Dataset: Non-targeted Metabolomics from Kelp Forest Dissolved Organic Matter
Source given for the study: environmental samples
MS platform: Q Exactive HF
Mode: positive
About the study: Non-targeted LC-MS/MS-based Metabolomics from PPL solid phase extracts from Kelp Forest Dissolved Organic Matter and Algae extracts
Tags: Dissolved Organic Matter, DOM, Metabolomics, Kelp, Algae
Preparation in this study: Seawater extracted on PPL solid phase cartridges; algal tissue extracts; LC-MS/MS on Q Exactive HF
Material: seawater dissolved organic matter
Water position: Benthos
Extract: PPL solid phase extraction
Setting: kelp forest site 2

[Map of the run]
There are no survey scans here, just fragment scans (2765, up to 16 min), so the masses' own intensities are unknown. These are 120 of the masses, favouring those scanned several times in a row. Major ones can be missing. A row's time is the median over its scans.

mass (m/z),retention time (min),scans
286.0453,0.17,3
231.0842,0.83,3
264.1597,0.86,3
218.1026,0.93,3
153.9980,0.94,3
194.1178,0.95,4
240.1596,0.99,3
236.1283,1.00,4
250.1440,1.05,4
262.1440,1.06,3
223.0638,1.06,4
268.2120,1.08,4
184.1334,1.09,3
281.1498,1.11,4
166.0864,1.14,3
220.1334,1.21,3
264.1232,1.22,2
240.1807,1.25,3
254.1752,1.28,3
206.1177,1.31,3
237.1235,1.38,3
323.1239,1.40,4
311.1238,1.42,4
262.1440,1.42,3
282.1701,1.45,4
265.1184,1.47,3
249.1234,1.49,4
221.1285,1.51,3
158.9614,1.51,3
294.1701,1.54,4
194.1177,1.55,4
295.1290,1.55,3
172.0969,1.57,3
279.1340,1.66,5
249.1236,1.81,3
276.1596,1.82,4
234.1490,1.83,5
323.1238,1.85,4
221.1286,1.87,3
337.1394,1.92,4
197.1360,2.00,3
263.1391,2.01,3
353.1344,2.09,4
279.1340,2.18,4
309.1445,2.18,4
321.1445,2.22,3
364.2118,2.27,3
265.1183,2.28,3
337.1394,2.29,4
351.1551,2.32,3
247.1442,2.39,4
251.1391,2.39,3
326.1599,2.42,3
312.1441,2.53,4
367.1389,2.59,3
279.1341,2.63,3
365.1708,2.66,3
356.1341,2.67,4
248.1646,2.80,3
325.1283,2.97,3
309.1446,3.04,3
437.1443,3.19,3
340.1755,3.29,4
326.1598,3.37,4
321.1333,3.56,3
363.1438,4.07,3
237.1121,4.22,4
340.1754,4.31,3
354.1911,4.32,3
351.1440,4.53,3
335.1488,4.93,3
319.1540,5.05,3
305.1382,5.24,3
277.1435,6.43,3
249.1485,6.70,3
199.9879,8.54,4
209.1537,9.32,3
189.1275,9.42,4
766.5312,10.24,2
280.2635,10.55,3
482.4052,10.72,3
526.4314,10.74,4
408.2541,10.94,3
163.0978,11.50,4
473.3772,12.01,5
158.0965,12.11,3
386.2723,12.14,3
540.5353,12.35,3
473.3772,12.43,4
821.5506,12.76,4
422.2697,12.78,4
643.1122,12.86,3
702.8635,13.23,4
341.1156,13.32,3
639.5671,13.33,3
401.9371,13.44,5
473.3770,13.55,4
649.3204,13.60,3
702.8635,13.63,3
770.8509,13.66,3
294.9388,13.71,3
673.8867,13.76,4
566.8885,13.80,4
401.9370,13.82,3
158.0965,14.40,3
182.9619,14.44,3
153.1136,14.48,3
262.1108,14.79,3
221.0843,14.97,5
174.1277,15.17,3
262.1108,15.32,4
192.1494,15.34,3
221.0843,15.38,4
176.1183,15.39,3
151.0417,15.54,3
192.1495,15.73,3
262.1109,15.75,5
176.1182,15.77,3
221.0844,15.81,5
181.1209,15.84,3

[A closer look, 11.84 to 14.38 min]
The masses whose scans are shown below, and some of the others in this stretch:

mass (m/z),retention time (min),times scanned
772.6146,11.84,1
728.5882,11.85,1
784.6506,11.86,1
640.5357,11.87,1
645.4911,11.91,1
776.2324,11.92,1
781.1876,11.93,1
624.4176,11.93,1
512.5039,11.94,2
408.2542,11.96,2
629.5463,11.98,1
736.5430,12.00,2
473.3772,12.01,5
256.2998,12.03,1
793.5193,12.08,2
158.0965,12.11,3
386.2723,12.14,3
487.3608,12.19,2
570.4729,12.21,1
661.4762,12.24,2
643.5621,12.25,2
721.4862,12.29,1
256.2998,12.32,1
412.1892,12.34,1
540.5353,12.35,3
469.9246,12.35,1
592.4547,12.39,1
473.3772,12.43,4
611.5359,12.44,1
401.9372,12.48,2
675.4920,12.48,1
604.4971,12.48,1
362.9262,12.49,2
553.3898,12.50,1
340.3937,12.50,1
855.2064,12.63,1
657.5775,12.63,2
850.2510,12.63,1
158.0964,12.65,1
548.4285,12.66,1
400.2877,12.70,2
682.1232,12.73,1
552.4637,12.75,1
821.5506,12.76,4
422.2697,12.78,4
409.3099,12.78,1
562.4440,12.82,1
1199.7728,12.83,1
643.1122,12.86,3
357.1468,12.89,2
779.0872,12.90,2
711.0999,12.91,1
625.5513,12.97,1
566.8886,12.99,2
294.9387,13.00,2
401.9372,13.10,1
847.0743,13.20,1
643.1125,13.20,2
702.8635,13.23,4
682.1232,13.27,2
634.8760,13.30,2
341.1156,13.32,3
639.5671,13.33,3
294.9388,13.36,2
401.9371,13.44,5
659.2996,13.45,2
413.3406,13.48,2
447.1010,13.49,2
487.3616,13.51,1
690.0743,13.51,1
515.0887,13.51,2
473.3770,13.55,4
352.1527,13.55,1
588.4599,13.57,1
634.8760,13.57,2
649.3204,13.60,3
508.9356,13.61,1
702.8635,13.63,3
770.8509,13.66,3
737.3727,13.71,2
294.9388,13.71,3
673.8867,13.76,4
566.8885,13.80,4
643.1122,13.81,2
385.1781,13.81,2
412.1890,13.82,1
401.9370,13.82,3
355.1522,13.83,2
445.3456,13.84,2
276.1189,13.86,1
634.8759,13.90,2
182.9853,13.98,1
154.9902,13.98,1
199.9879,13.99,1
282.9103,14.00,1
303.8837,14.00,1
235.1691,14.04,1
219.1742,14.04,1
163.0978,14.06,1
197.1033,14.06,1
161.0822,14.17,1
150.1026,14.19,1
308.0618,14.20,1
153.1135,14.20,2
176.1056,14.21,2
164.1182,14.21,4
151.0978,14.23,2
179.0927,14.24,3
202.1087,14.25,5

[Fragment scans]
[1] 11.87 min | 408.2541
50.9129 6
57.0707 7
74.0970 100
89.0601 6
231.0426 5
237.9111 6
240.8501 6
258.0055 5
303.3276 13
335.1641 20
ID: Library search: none. Candidate ion formulas, none certain: C26H34NO3+, score 0.33. By mass alone: 89.0601 C4H9O2+, 74.0970 C4H12N+.

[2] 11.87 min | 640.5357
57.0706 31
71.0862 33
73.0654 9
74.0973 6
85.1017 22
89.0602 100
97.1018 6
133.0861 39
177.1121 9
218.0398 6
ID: [M+NH4]+ of C34H70O9; a weak lead is CCCCCCCCCCCCCCCCCCOCCOCCOCCOCCOCCOCCOCCOCCO or something close to it. Class: Organooxygen compounds.
Peak assignments: m/z 57.0706 C4H9+; m/z 71.0862 C5H11+; m/z 73.0654 C4H9O+; m/z 85.1017 C6H13+; m/z 97.1018 C7H13+

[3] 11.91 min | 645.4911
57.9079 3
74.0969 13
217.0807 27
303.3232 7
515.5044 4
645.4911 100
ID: Appears at about the same time as scan 2, and together they fit one molecule, C34H70O9, as [M+NH4]+ there and [M+Na]+ here. So this ion is probably C34H70NaO9+.

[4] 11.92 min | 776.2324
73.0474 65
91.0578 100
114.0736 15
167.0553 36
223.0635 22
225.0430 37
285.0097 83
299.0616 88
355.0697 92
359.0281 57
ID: Reads as siloxane background ion.

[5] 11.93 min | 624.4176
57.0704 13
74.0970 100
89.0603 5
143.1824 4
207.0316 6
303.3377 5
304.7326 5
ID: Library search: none. Candidate ion formulas, none certain: C38H59NO4P+, score 0.20. By mass alone: 89.0603 C4H9O2+, 74.0970 C4H12N+, 57.0704 C4H9+.

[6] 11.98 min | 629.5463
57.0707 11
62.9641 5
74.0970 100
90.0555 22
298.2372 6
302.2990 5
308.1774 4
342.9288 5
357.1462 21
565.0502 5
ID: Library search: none. Candidate ion formulas, none certain: C36H73N2O6+, score 0.26. By mass alone: 90.0555 C3H8NO2+, 74.0970 C4H12N+.

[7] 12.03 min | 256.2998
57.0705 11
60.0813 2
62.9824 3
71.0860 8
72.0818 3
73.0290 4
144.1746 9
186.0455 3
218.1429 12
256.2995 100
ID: Composition C17H38N+; not identified further.
Peak assignments: m/z 57.0705 C4H9+; m/z 60.0813 C3H10N+; m/z 71.0860 C5H11+; m/z 72.0818 C4H10N+; m/z 144.1746 C9H22N+; m/z 256.2995 C17H38N+ precursor

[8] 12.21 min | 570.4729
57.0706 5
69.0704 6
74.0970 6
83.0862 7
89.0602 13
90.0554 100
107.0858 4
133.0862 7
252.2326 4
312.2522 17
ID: Composition C33H64NO6+; not identified further. Class: Carboxylic acids and derivatives. This scan alone may not settle the call.
Peak assignments: m/z 57.0706 C4H9+; m/z 69.0704 C5H9+; m/z 74.0970 C4H12N+; m/z 83.0862 C6H11+; m/z 90.0554 C3H8NO2+

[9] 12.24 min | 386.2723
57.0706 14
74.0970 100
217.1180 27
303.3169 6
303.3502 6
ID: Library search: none. Candidate ion formulas, none certain: C21H40NO3S+, score 0.52. If right, neutral C21H39NO3S, [M+H]+. Under C21H40NO3S+: peaks explained: 74.0970 C4H12N+, 57.0706 C4H9+.

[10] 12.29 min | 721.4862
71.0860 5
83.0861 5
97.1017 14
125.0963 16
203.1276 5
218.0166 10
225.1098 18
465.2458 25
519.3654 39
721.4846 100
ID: Tentative composition C39H70NaO10+. The call may need more than this one scan.
Peak assignments: m/z 71.0860 C5H11+; m/z 83.0861 C6H11+; m/z 97.1017 C7H13+; m/z 125.0963 C8H13O+; m/z 203.1276 C10H19O4+; m/z 225.1098 C10H18NaO4+; m/z 465.2458 C23H38NaO8+; m/z 721.4846 C39H70NaO10+ precursor

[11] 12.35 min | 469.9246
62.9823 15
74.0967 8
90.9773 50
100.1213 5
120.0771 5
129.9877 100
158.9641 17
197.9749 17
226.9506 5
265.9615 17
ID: Reads as inorganic or metal-containing ion.

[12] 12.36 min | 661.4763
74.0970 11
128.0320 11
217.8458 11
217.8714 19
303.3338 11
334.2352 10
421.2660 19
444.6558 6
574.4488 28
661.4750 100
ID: Composition C36H66N2NaO7+; not identified further. This scan alone may not settle the call.

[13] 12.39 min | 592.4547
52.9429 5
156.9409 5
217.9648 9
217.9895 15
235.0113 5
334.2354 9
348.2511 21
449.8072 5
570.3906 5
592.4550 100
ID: Tentative composition C33H63NNaO6+. This ion alone may not settle the call.

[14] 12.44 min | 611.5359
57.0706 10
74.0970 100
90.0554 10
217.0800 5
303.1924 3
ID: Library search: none. Candidate ion formulas, none certain: C36H71N2O5+, score 0.85. If right, neutral C36H70N2O5, [M+H]+. Under C36H71N2O5+: assigned product ions: 90.0554 C3H8NO2+, 74.0970 C4H12N+, 57.0706 C4H9+.

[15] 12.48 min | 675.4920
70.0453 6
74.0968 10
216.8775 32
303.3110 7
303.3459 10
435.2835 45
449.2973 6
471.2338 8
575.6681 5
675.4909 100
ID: Composition C37H68N2NaO7+; not identified further. This scan alone may not settle the call.

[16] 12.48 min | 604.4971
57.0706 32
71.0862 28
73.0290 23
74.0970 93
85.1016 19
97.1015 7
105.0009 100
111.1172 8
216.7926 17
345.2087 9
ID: Tentative composition C34H70NO5S+.
Peak assignments: m/z 57.0706 C4H9+; m/z 71.0862 C5H11+; m/z 73.0290 C3H5O2+; m/z 85.1016 C6H13+; m/z 97.1015 C7H13+; m/z 105.0009 C3H5O2S+; m/z 111.1172 C8H15+

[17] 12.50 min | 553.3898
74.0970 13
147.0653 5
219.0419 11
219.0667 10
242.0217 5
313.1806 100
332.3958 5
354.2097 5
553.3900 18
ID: Composition C30H58NaO5S+; not identified further. This ion alone may not settle the call.

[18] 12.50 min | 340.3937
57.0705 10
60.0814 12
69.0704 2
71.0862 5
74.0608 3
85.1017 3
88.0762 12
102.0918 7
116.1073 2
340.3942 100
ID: Tentative composition C23H50N+. This scan alone may not settle the call.
Peak assignments: m/z 57.0705 C4H9+; m/z 60.0814 C3H10N+; m/z 69.0704 C5H9+; m/z 71.0862 C5H11+; m/z 85.1017 C6H13+; m/z 340.3942 C23H50N+ precursor

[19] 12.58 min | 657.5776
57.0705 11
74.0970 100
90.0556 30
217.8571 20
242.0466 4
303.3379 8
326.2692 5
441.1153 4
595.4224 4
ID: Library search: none. Candidate ion formulas, none certain: C38H77N2O6+, score 0.40. By mass alone: 90.0556 C3H8NO2+, 74.0970 C4H12N+, 57.0705 C4H9+.

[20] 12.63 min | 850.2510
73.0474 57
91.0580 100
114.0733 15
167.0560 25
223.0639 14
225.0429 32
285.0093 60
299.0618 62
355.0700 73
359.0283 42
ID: Reads as siloxane background ion.

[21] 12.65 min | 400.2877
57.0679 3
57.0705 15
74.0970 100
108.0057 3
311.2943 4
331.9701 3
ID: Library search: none. Candidate ion formulas, none certain: C22H42NO3S+, score 0.43. By mass alone: 74.0970 C4H12N+.

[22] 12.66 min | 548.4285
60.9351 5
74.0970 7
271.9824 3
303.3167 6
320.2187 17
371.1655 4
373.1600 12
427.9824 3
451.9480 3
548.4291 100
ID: Composition C31H59NNaO5+; not identified further. This ion alone may not settle the call.

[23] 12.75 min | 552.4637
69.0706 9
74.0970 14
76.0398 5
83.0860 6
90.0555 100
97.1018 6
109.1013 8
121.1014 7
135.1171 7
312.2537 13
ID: Likely formula C33H61NO5 ([M+H]+, ion C33H62NO5+).
Possible structures for C33H61NO5 [M+H]+ (probability): COC(=O)CNC(=O)CC(CCCCCCCCCC(C)C)OC(=O)CCC=CCCCCCCCC(C)C (in silico) (0.15); not listed (0.85)
Peak assignments: m/z 69.0706 C5H9+; m/z 74.0970 C4H12N+; m/z 76.0398 C2H6NO2+; m/z 83.0860 C6H11+; m/z 90.0555 C3H8NO2+; m/z 97.1018 C7H13+; m/z 109.1013 C8H13+; m/z 121.1014 C9H13+; m/z 135.1171 C10H15+; m/z 312.2537 C18H34NO3+

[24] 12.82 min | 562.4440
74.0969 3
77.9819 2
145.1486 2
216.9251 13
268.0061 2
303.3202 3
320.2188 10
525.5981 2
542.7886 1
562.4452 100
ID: Composition C32H61NNaO5+; not identified further. This ion alone may not settle the call.

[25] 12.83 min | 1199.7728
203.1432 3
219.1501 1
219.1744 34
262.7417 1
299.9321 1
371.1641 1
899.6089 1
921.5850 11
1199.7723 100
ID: Antioxidant 1010, CC(C)(C)c1cc(CCC(=O)OCC(COC(=O)CCc2cc(C(C)(C)C)c(O)c(C(C)(C)C)c2)(COC(=O)CCc2cc(C(C)(C)C)c(O)c(C(C)(C)C)c2)COC(=O)CCc2cc(C(C)(C)C)c(O)c(C(C)(C)C)c2)cc(C(C)(C)C)c1O; C73H108O12, [M+Na]+. No standard was run.
Possible structures for C73H108O12 [M+Na]+ (probability): Antioxidant 1010, CC(C)(C)c1cc(CCC(=O)OCC(COC(=O)CCc2cc(C(C)(C)C)c(O)c(C(C)(C)C)c2)(COC(=O)CCc2cc(C(C)(C)C)c(O)c(C(C)(C)C)c2)COC(=O)CCc2cc(C(C)(C)C)c(O)c(C(C)(C)C)c2)cc(C(C)(C)C)c1O (0.92); not listed (0.08)
Peak assignments: m/z 203.1432 C14H19O+; m/z 219.1744 C15H23O+ from *Cc1cc(C(C)(C)C)c(O)c(C(C)(C)C)c1; m/z 921.5850 C56H82NaO9+; m/z 1199.7723 C73H108NaO12+ precursor

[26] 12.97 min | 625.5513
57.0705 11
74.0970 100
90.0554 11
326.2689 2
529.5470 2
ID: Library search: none. Candidate ion formulas, none certain: C37H73N2O5+, score 0.85. If right, neutral C37H72N2O5, [M+H]+. Under C37H73N2O5+: fragment formulas: 90.0554 C3H8NO2+, 74.0970 C4H12N+, 57.0705 C4H9+.

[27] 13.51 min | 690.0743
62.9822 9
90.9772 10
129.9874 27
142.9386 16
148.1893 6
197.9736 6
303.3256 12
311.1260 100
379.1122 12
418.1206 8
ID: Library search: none. No formula scored well.

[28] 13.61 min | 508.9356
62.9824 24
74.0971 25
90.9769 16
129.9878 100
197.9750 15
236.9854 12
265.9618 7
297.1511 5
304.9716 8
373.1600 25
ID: Reads as inorganic or metal-containing ion.

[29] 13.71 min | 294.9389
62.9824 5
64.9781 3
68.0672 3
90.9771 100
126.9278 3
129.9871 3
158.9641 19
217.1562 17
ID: Reads as salt cluster ion.

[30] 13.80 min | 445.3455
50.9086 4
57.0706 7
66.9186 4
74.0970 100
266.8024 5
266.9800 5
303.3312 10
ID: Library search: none. Candidate ion formulas, none certain: C24H49N2O3S+, score 0.08. By mass alone: 74.0970 C4H12N+.

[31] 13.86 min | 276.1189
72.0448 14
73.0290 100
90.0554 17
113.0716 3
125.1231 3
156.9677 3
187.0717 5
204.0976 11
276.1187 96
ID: Composition C10H18N3O6+; not identified further.
Peak assignments: m/z 72.0448 C3H6NO+; m/z 73.0290 C3H5O2+; m/z 90.0554 C3H8NO2+; m/z 187.0717 C7H11N2O4+ (loss of C3H7NO2); m/z 204.0976 C7H14N3O4+ (loss of C3H4O2); m/z 276.1187 C10H18N3O6+ precursor

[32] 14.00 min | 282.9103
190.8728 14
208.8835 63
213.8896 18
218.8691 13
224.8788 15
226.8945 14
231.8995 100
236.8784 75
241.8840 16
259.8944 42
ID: Reads as inorganic or metal-containing ion.

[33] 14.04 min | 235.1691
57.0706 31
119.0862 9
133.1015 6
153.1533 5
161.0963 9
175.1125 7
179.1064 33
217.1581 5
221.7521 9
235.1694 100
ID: Likely formula C15H22O2 ([M+H]+, ion C15H23O2+).
Possible structures for C15H22O2 [M+H]+ (probability): 3,5-Ditert-butyl-4-hydroxybenzaldehyde, CC(C)(C)c1cc(C=O)cc(C(C)(C)C)c1O (0.11); CC1=CC(=O)CC(C)(C)C1(O)C#CC(C)(C)C (0.04); not listed (0.85)
Peak assignments: m/z 57.0706 C4H9+; m/z 119.0862 C9H11+; m/z 133.1015 C10H13+; m/z 161.0963 C11H13O+ (loss of C4H10O); m/z 175.1125 C12H15O+ (loss of C3H8O); m/z 179.1064 C11H15O2+ (loss of C4H8); m/z 235.1694 C15H23O2+ precursor

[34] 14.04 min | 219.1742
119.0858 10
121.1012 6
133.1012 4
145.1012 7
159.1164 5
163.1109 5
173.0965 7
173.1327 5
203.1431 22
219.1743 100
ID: Composition C15H23O+; not identified further.
Peak assignments: m/z 119.0858 C9H11+; m/z 121.1012 C9H13+ (loss of C6H10O); m/z 133.1012 C10H13+ (loss of C5H10O); m/z 145.1012 C11H13+ (loss of C4H10O); m/z 159.1164 C12H15+ (loss of C3H8O); m/z 173.1327 C13H17+ (loss of C2H6O); m/z 203.1431 C14H19O+ (loss of CH4); m/z 219.1743 C15H23O+ precursor

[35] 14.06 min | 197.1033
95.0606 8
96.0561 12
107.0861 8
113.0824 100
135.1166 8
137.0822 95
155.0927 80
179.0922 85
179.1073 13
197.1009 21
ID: Likely formula C8H12N4O2 ([M+H]+, ion C8H13N4O2+).
Peak assignments: m/z 95.0606 C5H7N2+; m/z 96.0561 C4H6N3+; m/z 113.0824 C4H9N4+ (loss of C4H4O2); m/z 137.0822 C6H9N4+ (loss of C2H4O2); m/z 155.0927 C6H11N4O+ (loss of C2H2O); m/z 179.0922 C8H11N4O+ (loss of H2O)

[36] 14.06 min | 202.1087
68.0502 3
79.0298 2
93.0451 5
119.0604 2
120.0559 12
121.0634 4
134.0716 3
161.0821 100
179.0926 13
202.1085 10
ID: Composition C10H12N5+; not identified further.
Peak assignments: m/z 93.0451 C5H5N2+; m/z 120.0559 C6H6N3+ (loss of C4H6N2); m/z 161.0821 C8H9N4+ (loss of C2H3N); m/z 202.1085 C10H12N5+ precursor

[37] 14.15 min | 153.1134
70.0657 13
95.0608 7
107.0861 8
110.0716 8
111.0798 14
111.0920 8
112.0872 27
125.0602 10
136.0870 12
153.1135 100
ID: Composition C7H13N4+; not identified further.
Peak assignments: m/z 70.0657 C4H8N+ (loss of C3H5N3); m/z 95.0608 C5H7N2+ (loss of C2H6N2); m/z 110.0716 C5H8N3+ (loss of C2H5N); m/z 111.0920 C6H11N2+ (loss of CH2N2); m/z 112.0872 C5H10N3+ (loss of C2H3N); m/z 136.0870 C7H10N3+ (loss of NH3); m/z 153.1135 C7H13N4+ precursor

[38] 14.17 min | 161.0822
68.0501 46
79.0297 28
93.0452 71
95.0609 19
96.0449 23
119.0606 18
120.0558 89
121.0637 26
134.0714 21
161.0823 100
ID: Composition C8H9N4+; not identified further.
Peak assignments: m/z 68.0501 C4H6N+ (loss of C4H3N3); m/z 79.0297 C4H3N2+ (loss of C4H6N2); m/z 93.0452 C5H5N2+ (loss of C3H4N2); m/z 95.0609 C5H7N2+ (loss of C3H2N2); m/z 119.0606 C7H7N2+ (loss of CH2N2); m/z 120.0558 C6H6N3+ (loss of C2H3N); m/z 121.0637 C6H7N3+•; m/z 134.0714 C7H8N3+ (loss of HCN); m/z 161.0823 C8H9N4+ precursor

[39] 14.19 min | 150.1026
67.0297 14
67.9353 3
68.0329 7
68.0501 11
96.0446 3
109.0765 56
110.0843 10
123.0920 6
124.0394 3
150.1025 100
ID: Composition C8H12N3+; not identified further.
Peak assignments: m/z 67.0297 C3H3N2+ (loss of C5H9N); m/z 68.0501 C4H6N+ (loss of C4H6N2); m/z 109.0765 C6H9N2+ (loss of C2H3N); m/z 123.0920 C7H11N2+ (loss of HCN); m/z 150.1025 C8H12N3+ precursor

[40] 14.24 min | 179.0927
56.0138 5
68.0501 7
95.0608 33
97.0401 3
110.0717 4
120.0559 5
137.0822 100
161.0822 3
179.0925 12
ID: Composition C8H11N4O+; not identified further.
Peak assignments: m/z 56.0138 C2H2NO+; m/z 68.0501 C4H6N+; m/z 95.0608 C5H7N2+ (loss of C3H4N2O); m/z 120.0559 C6H6N3+ (loss of C2H5NO); m/z 137.0822 C6H9N4+ (loss of C2H2O); m/z 179.0925 C8H11N4O+ precursor

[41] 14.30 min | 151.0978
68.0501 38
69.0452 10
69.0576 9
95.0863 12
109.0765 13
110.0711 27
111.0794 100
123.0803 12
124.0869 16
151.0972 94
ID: Composition C7H11N4+; not identified further.
Peak assignments: m/z 68.0501 C4H6N+ (loss of C3H5N3); m/z 69.0452 C3H5N2+ (loss of C4H6N2); m/z 109.0765 C6H9N2+ (loss of CH2N2); m/z 110.0711 C5H8N3+ (loss of C2H3N); m/z 123.0803 C6H9N3+•; m/z 124.0869 C6H10N3+ (loss of HCN); m/z 151.0972 C7H11N4+ precursor

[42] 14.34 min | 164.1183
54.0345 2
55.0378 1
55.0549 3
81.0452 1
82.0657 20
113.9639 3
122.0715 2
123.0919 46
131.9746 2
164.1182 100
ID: Composition C9H14N3+; not identified further.
Peak assignments: m/z 54.0345 C3H4N+; m/z 55.0549 C4H7+; m/z 82.0657 C5H8N+ (loss of C4H6N2); m/z 122.0715 C6H8N3+ (loss of C3H6); m/z 123.0919 C7H11N2+ (loss of C2H3N); m/z 164.1182 C9H14N3+ precursor

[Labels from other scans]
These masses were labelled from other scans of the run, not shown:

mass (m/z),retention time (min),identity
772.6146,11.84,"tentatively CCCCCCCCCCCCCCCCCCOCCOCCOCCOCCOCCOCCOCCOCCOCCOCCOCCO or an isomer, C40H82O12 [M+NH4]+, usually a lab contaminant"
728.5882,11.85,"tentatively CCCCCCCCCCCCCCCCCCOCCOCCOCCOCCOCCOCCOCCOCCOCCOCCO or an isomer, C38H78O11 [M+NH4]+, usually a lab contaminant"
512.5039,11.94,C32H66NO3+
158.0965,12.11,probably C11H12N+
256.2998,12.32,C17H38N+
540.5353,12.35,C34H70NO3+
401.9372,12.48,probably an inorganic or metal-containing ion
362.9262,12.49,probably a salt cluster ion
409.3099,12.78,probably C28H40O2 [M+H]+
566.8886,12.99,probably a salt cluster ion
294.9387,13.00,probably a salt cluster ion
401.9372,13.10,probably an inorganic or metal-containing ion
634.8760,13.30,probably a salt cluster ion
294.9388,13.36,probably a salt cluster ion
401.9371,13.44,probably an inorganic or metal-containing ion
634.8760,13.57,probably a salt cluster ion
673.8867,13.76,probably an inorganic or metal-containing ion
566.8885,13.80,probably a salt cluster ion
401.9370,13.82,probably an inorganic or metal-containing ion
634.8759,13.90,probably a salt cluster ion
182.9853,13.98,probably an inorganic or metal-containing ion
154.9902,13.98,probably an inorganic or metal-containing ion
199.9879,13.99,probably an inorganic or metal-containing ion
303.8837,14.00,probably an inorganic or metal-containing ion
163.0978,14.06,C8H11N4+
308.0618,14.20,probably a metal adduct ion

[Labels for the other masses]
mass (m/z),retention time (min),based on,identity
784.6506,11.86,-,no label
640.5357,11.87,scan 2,"tentatively CCCCCCCCCCCCCCCCCCOCCOCCOCCOCCOCCOCCOCCOCCO or an isomer, C34H70O9 [M+NH4]+, usually a lab contaminant"
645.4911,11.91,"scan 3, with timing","probably [M+Na]+ of the molecule that gives 640.5357 (tentatively CCCCCCCCCCCCCCCCCCOCCOCCOCCOCCOCCOCCOCCOCCO or an isomer), usually a lab contaminant"
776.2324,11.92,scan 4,probably a siloxane background ion
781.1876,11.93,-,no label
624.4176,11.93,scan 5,no label
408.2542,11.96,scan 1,no label
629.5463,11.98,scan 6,no label
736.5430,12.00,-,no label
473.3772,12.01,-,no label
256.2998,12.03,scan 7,C17H38N+
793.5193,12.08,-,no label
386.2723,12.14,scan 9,no label
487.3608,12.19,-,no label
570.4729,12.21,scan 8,probably C33H64NO6+
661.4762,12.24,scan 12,probably C36H66N2NaO7+
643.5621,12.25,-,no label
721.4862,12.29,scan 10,tentatively C39H70NaO10+
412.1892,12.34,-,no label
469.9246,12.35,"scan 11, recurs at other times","probably an inorganic or metal-containing ion (perhaps background, or a peak's tail)"
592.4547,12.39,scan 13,tentatively C33H63NNaO6+
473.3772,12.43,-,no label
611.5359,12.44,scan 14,no label
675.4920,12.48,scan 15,probably C37H68N2NaO7+
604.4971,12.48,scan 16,tentatively C34H70NO5S+
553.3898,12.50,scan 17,probably C30H58NaO5S+
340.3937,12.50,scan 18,tentatively C23H50N+
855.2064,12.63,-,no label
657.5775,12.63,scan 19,no label
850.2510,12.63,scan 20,probably a siloxane background ion
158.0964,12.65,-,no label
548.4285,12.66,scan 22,probably C31H59NNaO5+
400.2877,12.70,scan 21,no label
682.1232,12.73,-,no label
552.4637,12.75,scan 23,probably C33H61NO5 [M+H]+
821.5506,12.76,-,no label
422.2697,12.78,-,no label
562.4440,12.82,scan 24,probably C32H61NNaO5+
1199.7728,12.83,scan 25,"Antioxidant 1010, C73H108O12 [M+Na]+, usually a lab contaminant"
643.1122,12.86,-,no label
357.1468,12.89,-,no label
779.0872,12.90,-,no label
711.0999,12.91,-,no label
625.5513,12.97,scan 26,no label
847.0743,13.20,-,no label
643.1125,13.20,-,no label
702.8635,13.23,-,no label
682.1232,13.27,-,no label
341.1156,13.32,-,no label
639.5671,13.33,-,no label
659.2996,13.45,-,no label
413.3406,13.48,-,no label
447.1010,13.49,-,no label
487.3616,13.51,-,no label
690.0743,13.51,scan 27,no label
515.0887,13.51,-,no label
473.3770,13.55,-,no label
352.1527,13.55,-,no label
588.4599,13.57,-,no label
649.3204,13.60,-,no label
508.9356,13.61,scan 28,probably an inorganic or metal-containing ion
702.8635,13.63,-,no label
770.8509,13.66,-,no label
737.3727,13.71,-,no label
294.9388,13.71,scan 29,probably a salt cluster ion
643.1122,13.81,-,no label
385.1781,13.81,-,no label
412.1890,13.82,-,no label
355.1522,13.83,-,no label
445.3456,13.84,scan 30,no label
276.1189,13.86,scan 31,C10H18N3O6+
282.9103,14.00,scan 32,probably an inorganic or metal-containing ion
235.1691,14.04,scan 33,probably C15H22O2 [M+H]+
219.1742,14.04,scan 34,C15H23O+
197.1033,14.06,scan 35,probably C8H12N4O2 [M+H]+
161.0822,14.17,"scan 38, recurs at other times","C8H9N4+ (perhaps background, or a peak's tail)"
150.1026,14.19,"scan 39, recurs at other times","C8H12N3+ (perhaps background, or a peak's tail)"
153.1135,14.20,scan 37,C7H13N4+
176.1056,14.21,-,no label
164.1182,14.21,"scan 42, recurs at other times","C9H14N3+ (perhaps background, or a peak's tail)"
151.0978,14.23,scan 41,C7H11N4+
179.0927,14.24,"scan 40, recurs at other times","C8H11N4O+ (perhaps background, or a peak's tail)"
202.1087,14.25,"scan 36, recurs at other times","C10H12N5+ (perhaps background, or a peak's tail)"

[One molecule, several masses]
- At 11.87 min, 2 masses probably come from one molecule, tentatively CCCCCCCCCCCCCCCCCCOCCOCCOCCOCCOCCOCCOCCOCCO or an isomer (C34H70O9), usually a lab contaminant: 640.5357 [M+NH4]+ and 645.4911 [M+Na]+.